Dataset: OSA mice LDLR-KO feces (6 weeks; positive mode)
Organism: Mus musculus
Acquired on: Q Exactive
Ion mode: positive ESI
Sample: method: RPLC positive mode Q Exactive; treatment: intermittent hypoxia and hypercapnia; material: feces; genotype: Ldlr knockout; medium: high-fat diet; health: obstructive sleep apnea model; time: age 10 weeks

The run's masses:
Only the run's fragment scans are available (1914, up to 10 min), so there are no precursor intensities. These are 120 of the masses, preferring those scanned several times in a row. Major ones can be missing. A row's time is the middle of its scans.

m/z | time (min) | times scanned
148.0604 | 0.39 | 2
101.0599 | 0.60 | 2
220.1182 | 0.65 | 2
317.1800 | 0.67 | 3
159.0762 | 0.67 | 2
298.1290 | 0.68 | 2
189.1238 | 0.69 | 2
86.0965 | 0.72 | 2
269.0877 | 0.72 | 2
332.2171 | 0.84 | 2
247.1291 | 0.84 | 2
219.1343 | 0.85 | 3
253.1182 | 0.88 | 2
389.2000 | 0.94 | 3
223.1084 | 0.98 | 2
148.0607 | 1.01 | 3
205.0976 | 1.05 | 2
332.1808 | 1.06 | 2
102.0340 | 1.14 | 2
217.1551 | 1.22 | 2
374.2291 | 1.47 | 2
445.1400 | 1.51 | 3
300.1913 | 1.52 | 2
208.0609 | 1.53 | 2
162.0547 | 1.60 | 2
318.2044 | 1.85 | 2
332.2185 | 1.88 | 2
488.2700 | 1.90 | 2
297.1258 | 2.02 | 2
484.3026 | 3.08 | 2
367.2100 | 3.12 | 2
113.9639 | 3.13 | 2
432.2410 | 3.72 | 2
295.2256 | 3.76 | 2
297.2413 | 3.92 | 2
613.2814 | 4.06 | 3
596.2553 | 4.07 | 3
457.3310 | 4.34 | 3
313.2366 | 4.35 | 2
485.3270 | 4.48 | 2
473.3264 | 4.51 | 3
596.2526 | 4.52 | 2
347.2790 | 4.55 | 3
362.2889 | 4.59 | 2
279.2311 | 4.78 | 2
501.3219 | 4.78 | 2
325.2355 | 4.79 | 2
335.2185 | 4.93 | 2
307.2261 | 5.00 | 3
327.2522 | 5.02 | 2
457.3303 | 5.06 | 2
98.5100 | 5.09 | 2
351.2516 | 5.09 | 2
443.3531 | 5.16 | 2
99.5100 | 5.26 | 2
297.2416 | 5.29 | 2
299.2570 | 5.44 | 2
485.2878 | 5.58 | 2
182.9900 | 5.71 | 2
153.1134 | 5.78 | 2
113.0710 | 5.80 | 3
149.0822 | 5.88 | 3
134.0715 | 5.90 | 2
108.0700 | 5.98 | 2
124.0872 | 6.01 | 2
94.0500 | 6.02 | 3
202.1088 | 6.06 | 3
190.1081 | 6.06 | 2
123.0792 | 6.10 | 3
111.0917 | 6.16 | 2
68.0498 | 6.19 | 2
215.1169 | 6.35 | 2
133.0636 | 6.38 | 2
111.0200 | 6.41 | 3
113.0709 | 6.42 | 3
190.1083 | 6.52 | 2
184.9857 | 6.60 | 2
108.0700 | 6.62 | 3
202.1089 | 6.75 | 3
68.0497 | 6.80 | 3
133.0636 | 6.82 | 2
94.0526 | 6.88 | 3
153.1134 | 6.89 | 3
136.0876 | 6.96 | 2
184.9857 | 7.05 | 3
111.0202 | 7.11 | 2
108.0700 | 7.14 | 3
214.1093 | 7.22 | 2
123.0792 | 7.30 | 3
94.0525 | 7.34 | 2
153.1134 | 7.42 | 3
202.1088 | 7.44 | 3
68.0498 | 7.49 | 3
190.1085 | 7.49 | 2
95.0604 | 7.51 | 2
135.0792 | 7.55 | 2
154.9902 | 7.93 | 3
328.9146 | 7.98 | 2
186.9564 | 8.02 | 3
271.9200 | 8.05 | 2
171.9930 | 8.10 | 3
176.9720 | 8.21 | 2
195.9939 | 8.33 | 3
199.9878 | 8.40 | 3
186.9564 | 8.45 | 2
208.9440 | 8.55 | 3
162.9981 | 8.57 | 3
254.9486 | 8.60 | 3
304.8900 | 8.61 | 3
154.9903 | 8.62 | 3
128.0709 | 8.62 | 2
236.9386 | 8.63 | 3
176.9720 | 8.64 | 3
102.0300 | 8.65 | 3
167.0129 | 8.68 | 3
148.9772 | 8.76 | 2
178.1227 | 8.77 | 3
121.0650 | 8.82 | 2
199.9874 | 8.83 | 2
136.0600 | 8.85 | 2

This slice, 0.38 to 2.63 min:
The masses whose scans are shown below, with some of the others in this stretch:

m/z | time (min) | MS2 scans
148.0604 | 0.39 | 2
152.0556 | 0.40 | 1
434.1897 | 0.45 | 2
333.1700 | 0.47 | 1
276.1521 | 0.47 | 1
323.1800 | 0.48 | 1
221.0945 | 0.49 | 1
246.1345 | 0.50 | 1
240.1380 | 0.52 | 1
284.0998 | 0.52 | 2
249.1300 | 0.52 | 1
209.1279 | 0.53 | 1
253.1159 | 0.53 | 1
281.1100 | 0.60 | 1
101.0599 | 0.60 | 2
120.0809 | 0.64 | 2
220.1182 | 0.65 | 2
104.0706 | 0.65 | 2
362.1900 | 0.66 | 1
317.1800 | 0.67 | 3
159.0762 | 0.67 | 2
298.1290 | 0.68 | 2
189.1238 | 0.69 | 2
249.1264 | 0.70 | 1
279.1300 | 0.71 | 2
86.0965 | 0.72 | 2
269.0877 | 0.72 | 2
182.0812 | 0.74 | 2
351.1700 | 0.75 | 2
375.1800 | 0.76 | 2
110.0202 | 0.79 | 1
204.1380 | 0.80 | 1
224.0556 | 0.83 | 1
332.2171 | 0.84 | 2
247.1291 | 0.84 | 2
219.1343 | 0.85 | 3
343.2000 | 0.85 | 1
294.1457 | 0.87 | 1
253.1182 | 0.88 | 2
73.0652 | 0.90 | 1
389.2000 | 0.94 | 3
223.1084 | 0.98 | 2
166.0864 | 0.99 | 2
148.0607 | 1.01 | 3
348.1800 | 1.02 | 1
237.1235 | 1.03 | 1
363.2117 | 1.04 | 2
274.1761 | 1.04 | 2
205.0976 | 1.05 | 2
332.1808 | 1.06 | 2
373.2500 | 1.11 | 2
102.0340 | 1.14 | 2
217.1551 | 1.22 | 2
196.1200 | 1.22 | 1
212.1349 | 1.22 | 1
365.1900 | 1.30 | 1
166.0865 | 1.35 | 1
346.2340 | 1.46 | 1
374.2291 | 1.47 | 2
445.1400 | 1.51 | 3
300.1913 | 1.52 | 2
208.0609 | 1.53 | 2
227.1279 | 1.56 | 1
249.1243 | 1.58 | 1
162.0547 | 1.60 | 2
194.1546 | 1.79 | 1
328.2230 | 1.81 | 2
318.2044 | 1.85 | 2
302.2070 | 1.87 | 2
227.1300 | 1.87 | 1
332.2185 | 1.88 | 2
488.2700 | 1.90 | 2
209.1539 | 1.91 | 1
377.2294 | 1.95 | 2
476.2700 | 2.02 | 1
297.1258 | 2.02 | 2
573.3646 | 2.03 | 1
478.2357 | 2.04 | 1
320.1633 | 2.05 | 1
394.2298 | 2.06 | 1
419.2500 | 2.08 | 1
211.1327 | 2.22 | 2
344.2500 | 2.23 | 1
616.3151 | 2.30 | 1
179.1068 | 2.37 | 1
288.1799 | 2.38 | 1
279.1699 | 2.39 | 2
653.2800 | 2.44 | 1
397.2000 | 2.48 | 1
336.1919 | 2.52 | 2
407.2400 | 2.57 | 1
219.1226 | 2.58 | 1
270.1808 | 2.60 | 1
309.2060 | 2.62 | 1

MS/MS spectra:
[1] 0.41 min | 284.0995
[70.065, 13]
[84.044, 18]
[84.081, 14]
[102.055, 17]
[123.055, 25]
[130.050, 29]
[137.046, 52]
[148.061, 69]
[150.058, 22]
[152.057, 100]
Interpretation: Mass differences fit C5H8O4 to 152.057. Ion formula probably C10H14N5O5+.

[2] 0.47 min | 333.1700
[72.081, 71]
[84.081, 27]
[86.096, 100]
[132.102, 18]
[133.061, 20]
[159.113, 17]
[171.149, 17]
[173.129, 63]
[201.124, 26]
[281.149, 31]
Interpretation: Fragments with one fitting formula: 86.096 C5H12N+, 84.081 C5H10N+, 72.081 C4H10N+. Possible markers: 86.096 (leucine or isoleucine immonium), 84.081 (lysine or pipecolate immonium).

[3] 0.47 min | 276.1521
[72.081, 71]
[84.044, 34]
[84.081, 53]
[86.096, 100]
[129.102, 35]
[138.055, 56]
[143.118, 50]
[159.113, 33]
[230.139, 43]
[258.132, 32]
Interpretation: Fragments with one fitting formula: 86.096 C5H12N+, 84.081 C5H10N+, 72.081 C4H10N+. Possible markers: 86.096 (leucine or isoleucine immonium), 84.081 (lysine or pipecolate immonium).

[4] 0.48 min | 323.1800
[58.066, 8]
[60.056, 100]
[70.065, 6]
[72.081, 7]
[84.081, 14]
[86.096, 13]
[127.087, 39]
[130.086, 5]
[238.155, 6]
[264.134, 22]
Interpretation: Fragments with one fitting formula: 86.096 C5H12N+, 84.081 C5H10N+, 72.081 C4H10N+, 70.065 C4H8N+, 58.066 C3H8N+. Ranked ion formulas (unconfirmed): C13H27N2O7+, score 0.11.

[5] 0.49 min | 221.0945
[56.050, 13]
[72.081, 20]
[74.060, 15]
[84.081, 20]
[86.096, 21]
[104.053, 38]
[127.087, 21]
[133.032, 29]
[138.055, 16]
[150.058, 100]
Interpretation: Ion C8H17N2O3S+, likely [M+H]+ of C8H16N2O3S; structure open.

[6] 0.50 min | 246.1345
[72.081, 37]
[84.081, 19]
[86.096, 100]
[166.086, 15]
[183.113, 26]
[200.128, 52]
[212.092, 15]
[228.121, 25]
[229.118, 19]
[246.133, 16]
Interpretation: Ion formula probably C11H20NO5+.

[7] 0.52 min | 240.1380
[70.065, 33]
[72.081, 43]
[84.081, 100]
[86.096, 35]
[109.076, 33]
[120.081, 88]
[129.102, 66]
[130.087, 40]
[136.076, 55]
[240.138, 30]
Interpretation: Fragments with one fitting formula: 120.081 C8H10N+, 86.096 C5H12N+, 84.081 C5H10N+, 72.081 C4H10N+, 70.065 C4H8N+. Possible markers: 120.081 (phenylalanine immonium), 86.096 (leucine or isoleucine immonium), 84.081 (lysine or pipecolate immonium).

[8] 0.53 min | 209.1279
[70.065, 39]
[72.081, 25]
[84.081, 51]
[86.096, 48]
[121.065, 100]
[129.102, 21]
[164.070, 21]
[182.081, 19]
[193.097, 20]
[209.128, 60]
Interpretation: Mass differences fit C2H7N to 164.070. Ion formula probably C11H17N2O2+. The call may need more than this one scan.

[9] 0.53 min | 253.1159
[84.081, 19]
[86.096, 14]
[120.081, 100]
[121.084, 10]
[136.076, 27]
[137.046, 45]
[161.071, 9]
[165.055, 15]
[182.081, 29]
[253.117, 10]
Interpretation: Peaks explained: 182.081 C9H12NO3+, 136.076 C8H10NO+, 120.081 C8H10N+, 84.081 C5H10N+. [M+H]+ of C12H16N2O4; a weak lead is H-Phe-Ser-OH, NC(Cc1ccccc1)C(=O)NC(CO)C(=O)O or something close to it. Likely class: Carboxylic acids and derivatives.
Possible structures for C12H16N2O4 [M+H]+ (probability):
H-Phe-Ser-OH, NC(Cc1ccccc1)C(=O)NC(CO)C(=O)O 0.40
CC(N)C(=O)NC(Cc1ccc(O)cc1)C(=O)O 0.07
other 0.53

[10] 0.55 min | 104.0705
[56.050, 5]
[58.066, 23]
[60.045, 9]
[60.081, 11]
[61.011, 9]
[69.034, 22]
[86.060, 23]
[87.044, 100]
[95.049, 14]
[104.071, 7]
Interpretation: Tentative: gamma-Aminobutyric acid (C4H9NO2, [M+H]+), C(CCN)C(=O)O, or a close isomer. Could also be 3-aminoisobutanoic acid (CC(CN)C(=O)O).

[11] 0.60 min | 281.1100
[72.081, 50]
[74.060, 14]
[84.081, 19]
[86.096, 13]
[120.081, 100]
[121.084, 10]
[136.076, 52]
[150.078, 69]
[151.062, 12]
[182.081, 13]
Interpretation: Peaks explained: 150.078 C5H12NO4+, 120.081 C8H10N+. [M+H]+ of C13H16N2O5; a weak lead is H-phe-asp-oh, NC(Cc1ccccc1)C(=O)NC(CC(=O)O)C(=O)O or something close to it. Likely class: Carboxylic acids and derivatives.

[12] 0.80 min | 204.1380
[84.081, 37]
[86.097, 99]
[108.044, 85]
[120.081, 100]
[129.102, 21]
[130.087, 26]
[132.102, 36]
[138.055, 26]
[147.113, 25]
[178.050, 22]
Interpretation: Fragments with one fitting formula: 120.081 C8H10N+, 86.097 C5H12N+, 84.081 C5H10N+. Possible markers: 120.081 (phenylalanine immonium), 86.097 (leucine or isoleucine immonium), 84.081 (lysine or pipecolate immonium). Ranked ion formulas (unconfirmed): C13H18NO+, score 0.29.

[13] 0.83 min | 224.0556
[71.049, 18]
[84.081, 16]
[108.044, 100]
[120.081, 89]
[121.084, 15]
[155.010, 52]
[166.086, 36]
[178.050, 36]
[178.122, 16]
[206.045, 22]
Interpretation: Mass differences fit H2O to 206.045, CH2O2 to 178.050. The ion is C10H10NO5+. A better scan would help confirm this.
Possible structures for C10H9NO5 [M+H]+ (probability):
O=Cc1ccc2n1C(CC(=O)O)C(=O)OC2 (in silico) 0.08
O=C1C=CC(=NC(CC(=O)O)C(=O)O)C=C1 (in silico) 0.04
other 0.88

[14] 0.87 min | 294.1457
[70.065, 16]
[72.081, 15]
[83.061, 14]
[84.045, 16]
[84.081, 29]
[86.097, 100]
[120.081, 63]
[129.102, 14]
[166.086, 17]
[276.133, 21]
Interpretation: Assigned product ions: 276.133 C14H18N3O3+, 120.081 C8H10N+, 86.097 C5H12N+, 84.081 C5H10N+. [M+H]+ of C14H19N3O4; a weak lead is Gln-Phe, NC(=O)CCC(N)C(=O)NC(Cc1ccccc1)C(=O)O or something close to it. Likely class: Carboxylic acids and derivatives.
Possible structures for C14H19N3O4 [M+H]+ (probability):
Gln-Phe, NC(=O)CCC(N)C(=O)NC(Cc1ccccc1)C(=O)O 0.42
Phe-Gln, NC(=O)CCC(NC(=O)C(N)Cc1ccccc1)C(=O)O 0.03
other 0.55

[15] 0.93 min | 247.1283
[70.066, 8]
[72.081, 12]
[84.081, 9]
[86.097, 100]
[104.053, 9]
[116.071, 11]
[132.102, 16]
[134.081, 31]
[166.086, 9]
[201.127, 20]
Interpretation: Ion C10H19N2O5+, likely [M+H]+ of C10H18N2O5; structure open. A better scan would help confirm this.

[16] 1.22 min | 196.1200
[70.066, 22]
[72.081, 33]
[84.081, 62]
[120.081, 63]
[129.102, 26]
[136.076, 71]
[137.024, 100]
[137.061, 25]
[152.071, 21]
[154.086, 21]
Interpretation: Fragments with one fitting formula: 120.081 C8H10N+, 72.081 C4H10N+. Possible markers: 120.081 (phenylalanine immonium).

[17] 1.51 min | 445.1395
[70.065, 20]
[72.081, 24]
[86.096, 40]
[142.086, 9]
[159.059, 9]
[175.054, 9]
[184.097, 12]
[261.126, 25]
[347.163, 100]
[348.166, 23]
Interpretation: Mass differences fit H3PO4 to 347.163. Ion C15H30N2O9PS+, likely [M+H]+ of C15H29N2O9PS; structure open.

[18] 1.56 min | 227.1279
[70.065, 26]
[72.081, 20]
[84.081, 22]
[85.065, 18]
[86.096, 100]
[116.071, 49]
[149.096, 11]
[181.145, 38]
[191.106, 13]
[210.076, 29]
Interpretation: Mass differences fit 2 H2O to 191.106. Fragments with one fitting formula: 86.096 C5H12N+, 84.081 C5H10N+, 72.081 C4H10N+, 70.065 C4H8N+. Possible markers: 86.096 (leucine or isoleucine immonium), 84.081 (lysine or pipecolate immonium), 70.065 (proline immonium).

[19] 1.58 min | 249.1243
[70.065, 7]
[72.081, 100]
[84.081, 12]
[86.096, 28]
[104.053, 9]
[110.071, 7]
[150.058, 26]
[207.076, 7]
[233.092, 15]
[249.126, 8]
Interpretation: Ion formula probably C10H21N2O3S+. A better scan would help confirm this.
Possible structures for C10H20N2O3S [M+H]+ (probability):
CSCCC(NC(=O)C(N)C(C)C)C(=O)O 0.12
other 0.88

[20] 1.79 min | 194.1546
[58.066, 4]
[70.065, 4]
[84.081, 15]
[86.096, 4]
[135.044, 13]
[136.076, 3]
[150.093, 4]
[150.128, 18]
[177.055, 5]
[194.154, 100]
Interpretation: Ion formula probably C12H20NO+. The call may need more than this one scan.

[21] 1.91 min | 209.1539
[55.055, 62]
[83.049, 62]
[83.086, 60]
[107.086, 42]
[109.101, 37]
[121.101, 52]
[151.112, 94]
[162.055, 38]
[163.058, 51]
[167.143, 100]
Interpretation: Mass differences fit C2H2O to 167.143. Fragments with one fitting formula: 109.101 C8H13+, 107.086 C8H11+, 83.086 C6H11+, 55.055 C4H7+.

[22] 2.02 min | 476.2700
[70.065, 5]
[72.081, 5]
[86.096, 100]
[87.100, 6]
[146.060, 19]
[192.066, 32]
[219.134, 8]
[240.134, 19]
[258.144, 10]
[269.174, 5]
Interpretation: Fragments with one fitting formula: 86.096 C5H12N+, 70.065 C4H8N+. Possible markers: 86.096 (leucine or isoleucine immonium).

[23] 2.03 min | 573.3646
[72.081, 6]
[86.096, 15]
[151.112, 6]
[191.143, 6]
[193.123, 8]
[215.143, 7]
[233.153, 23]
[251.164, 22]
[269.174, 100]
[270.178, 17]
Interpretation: Fragments with one fitting formula: 86.096 C5H12N+, 72.081 C4H10N+.

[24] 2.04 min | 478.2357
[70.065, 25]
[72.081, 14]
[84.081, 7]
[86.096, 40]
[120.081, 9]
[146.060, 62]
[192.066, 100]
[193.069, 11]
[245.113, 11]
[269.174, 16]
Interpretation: Fragments with one fitting formula: 120.081 C8H10N+, 86.096 C5H12N+, 84.081 C5H10N+, 72.081 C4H10N+, 70.065 C4H8N+. Possible markers: 86.096 (leucine or isoleucine immonium), 70.065 (proline immonium).

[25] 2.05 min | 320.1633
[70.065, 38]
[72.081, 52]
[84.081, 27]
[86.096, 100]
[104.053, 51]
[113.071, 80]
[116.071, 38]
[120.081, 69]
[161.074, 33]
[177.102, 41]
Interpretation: Peaks explained: 120.081 C8H10N+, 113.071 C5H9N2O+, 86.096 C5H12N+, 72.081 C4H10N+. Ion formula probably C13H26N3O4S+.
Possible structures for C13H25N3O4S [M+H]+ (probability):
Gly-Met-Ile, CCC(C)C(NC(=O)C(CCSC)NC(=O)CN)C(=O)O 0.12
other 0.88

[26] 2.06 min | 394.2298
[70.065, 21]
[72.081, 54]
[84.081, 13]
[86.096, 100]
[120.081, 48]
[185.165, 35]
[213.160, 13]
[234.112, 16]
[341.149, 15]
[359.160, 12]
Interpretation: [M+H]+ of C20H31N3O5; a weak lead is Leu-Val-Tyr, CC(C)CC(N)C(=O)NC(C(=O)NC(Cc1ccc(O)cc1)C(=O)O)C(C)C or something close to it. A better scan would help confirm this.

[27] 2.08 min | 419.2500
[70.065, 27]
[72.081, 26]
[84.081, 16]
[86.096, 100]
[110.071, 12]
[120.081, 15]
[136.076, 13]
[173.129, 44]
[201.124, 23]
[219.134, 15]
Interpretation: Assigned product ions: 201.124 C9H17N2O3+, 173.129 C8H17N2O2+, 86.096 C5H12N+, 84.081 C5H10N+, 72.081 C4H10N+, 70.065 C4H8N+. Ion formula probably C18H35N4O7+.

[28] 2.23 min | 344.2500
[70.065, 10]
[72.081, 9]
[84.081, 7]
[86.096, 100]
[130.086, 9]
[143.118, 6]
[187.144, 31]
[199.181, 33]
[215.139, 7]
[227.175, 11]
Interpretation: Fragments with one fitting formula: 86.096 C5H12N+, 84.081 C5H10N+, 72.081 C4H10N+, 70.065 C4H8N+. Possible markers: 86.096 (leucine or isoleucine immonium).

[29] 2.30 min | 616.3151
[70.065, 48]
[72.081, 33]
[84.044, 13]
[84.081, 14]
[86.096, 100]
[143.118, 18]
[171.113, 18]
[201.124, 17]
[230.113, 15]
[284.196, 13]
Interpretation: Fragments with one fitting formula: 86.096 C5H12N+, 84.081 C5H10N+, 84.044 C4H6NO+, 72.081 C4H10N+, 70.065 C4H8N+. Possible markers: 86.096 (leucine or isoleucine immonium), 70.065 (proline immonium).

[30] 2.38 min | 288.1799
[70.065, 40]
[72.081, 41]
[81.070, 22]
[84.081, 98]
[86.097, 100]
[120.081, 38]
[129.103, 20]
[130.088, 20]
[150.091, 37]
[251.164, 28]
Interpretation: Ion formula probably C14H26NO5+.

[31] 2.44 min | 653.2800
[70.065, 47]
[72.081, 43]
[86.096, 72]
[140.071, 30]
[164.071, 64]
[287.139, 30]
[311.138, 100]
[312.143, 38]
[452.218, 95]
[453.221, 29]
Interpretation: Fragments with one fitting formula: 86.096 C5H12N+, 72.081 C4H10N+, 70.065 C4H8N+. Possible markers: 86.096 (leucine or isoleucine immonium), 70.065 (proline immonium).

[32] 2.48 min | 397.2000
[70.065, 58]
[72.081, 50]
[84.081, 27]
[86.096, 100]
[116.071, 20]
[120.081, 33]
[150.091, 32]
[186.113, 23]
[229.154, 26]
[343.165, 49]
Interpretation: Assigned product ions: 343.165 C19H23N2O4+, 150.091 C9H12NO+, 120.081 C8H10N+, 86.096 C5H12N+, 72.081 C4H10N+, 70.065 C4H8N+. Ion C19H29N2O7+, likely [M+H]+ of C19H28N2O7; structure open.

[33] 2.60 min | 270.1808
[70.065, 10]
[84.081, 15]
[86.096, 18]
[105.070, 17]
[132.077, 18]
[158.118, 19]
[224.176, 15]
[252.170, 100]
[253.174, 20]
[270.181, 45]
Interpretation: Mass differences fit H2O to 252.170, CH2O2 to 224.176. Assigned ions: 252.170 C13H22N3O2+, 158.118 C8H16NO2+, 86.096 C5H12N+. Ion C13H24N3O3+, likely [M+H]+ of C13H23N3O3; structure open.

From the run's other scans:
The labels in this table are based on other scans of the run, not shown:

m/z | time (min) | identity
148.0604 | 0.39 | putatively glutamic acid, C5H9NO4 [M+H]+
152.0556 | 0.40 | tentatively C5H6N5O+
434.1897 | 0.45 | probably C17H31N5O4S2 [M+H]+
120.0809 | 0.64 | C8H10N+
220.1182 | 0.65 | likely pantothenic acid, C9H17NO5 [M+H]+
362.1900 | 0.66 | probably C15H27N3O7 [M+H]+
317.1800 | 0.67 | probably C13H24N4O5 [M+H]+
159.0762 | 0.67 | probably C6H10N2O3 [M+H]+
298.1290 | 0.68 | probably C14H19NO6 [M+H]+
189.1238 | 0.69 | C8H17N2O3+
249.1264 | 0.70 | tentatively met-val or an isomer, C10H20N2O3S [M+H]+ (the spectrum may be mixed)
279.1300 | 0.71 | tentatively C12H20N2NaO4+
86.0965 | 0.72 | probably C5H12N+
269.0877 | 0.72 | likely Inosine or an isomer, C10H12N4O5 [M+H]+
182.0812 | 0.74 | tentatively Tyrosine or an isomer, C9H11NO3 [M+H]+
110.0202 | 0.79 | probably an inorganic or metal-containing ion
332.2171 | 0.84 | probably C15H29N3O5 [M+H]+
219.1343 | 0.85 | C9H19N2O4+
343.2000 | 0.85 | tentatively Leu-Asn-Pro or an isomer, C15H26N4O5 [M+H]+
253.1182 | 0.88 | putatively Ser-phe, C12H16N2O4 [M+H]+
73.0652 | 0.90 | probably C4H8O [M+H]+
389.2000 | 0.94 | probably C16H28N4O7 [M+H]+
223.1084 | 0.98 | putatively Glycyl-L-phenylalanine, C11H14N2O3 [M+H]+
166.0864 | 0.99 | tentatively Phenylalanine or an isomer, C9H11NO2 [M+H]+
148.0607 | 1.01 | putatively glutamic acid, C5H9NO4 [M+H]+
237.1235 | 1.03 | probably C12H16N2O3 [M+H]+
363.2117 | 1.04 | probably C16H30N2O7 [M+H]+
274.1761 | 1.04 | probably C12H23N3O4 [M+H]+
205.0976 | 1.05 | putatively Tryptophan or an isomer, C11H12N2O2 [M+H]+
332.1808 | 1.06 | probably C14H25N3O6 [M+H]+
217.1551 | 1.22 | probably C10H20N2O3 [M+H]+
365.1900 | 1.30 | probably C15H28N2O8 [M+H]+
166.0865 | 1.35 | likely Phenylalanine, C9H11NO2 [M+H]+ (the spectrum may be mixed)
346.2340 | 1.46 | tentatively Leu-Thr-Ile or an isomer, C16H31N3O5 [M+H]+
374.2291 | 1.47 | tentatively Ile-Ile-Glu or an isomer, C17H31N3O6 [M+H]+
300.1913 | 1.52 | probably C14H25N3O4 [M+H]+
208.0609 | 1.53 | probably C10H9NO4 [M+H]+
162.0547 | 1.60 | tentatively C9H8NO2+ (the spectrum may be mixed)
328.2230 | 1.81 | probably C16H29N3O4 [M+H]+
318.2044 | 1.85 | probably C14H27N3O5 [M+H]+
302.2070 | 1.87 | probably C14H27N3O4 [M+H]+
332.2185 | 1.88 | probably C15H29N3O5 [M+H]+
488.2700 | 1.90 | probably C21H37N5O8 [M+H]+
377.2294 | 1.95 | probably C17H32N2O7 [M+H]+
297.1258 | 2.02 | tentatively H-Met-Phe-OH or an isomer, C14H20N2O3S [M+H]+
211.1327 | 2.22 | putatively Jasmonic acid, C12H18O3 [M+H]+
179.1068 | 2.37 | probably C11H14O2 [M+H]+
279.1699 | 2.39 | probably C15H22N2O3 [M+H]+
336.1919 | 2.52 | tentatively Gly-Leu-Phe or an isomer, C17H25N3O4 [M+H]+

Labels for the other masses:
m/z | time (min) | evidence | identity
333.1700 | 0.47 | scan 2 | unassigned
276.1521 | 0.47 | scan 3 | unassigned
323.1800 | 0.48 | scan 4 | unassigned
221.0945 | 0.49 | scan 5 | probably C8H16N2O3S [M+H]+
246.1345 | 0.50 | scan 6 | tentatively C11H20NO5+
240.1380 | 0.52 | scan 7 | unassigned
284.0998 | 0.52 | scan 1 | tentatively C10H14N5O5+
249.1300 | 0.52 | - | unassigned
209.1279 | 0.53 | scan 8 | tentatively C11H17N2O2+
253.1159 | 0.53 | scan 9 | tentatively H-Phe-Ser-OH or an isomer, C12H16N2O4 [M+H]+
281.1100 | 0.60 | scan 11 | tentatively H-phe-asp-oh or an isomer, C13H16N2O5 [M+H]+
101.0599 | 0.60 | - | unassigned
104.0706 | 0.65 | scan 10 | tentatively gamma-Aminobutyric acid or an isomer, C4H9NO2 [M+H]+
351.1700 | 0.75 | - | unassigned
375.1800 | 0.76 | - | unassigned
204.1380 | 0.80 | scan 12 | unassigned
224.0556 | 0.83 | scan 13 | probably C10H10NO5+
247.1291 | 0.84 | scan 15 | probably C10H18N2O5 [M+H]+
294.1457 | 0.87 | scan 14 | tentatively Gln-Phe or an isomer, C14H19N3O4 [M+H]+
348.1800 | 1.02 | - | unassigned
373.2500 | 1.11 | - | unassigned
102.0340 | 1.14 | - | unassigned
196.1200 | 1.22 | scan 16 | unassigned
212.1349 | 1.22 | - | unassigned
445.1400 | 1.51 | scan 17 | probably C15H29N2O9PS [M+H]+
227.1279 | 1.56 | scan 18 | unassigned
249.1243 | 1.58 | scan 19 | tentatively C10H21N2O3S+
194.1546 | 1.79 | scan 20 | tentatively C12H20NO+
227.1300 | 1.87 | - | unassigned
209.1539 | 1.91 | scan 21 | unassigned
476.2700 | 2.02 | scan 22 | unassigned
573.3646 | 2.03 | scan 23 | unassigned
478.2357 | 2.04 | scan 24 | unassigned
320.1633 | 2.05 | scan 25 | tentatively C13H26N3O4S+
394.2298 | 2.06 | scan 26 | tentatively Leu-Val-Tyr or an isomer, C20H31N3O5 [M+H]+
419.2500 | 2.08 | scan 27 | tentatively C18H35N4O7+
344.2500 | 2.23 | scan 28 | unassigned
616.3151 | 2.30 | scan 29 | unassigned
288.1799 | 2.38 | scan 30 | tentatively C14H26NO5+
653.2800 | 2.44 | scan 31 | unassigned
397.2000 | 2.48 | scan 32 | probably C19H28N2O7 [M+H]+
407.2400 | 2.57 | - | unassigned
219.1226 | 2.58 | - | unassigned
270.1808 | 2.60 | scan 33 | probably C13H23N3O3 [M+H]+
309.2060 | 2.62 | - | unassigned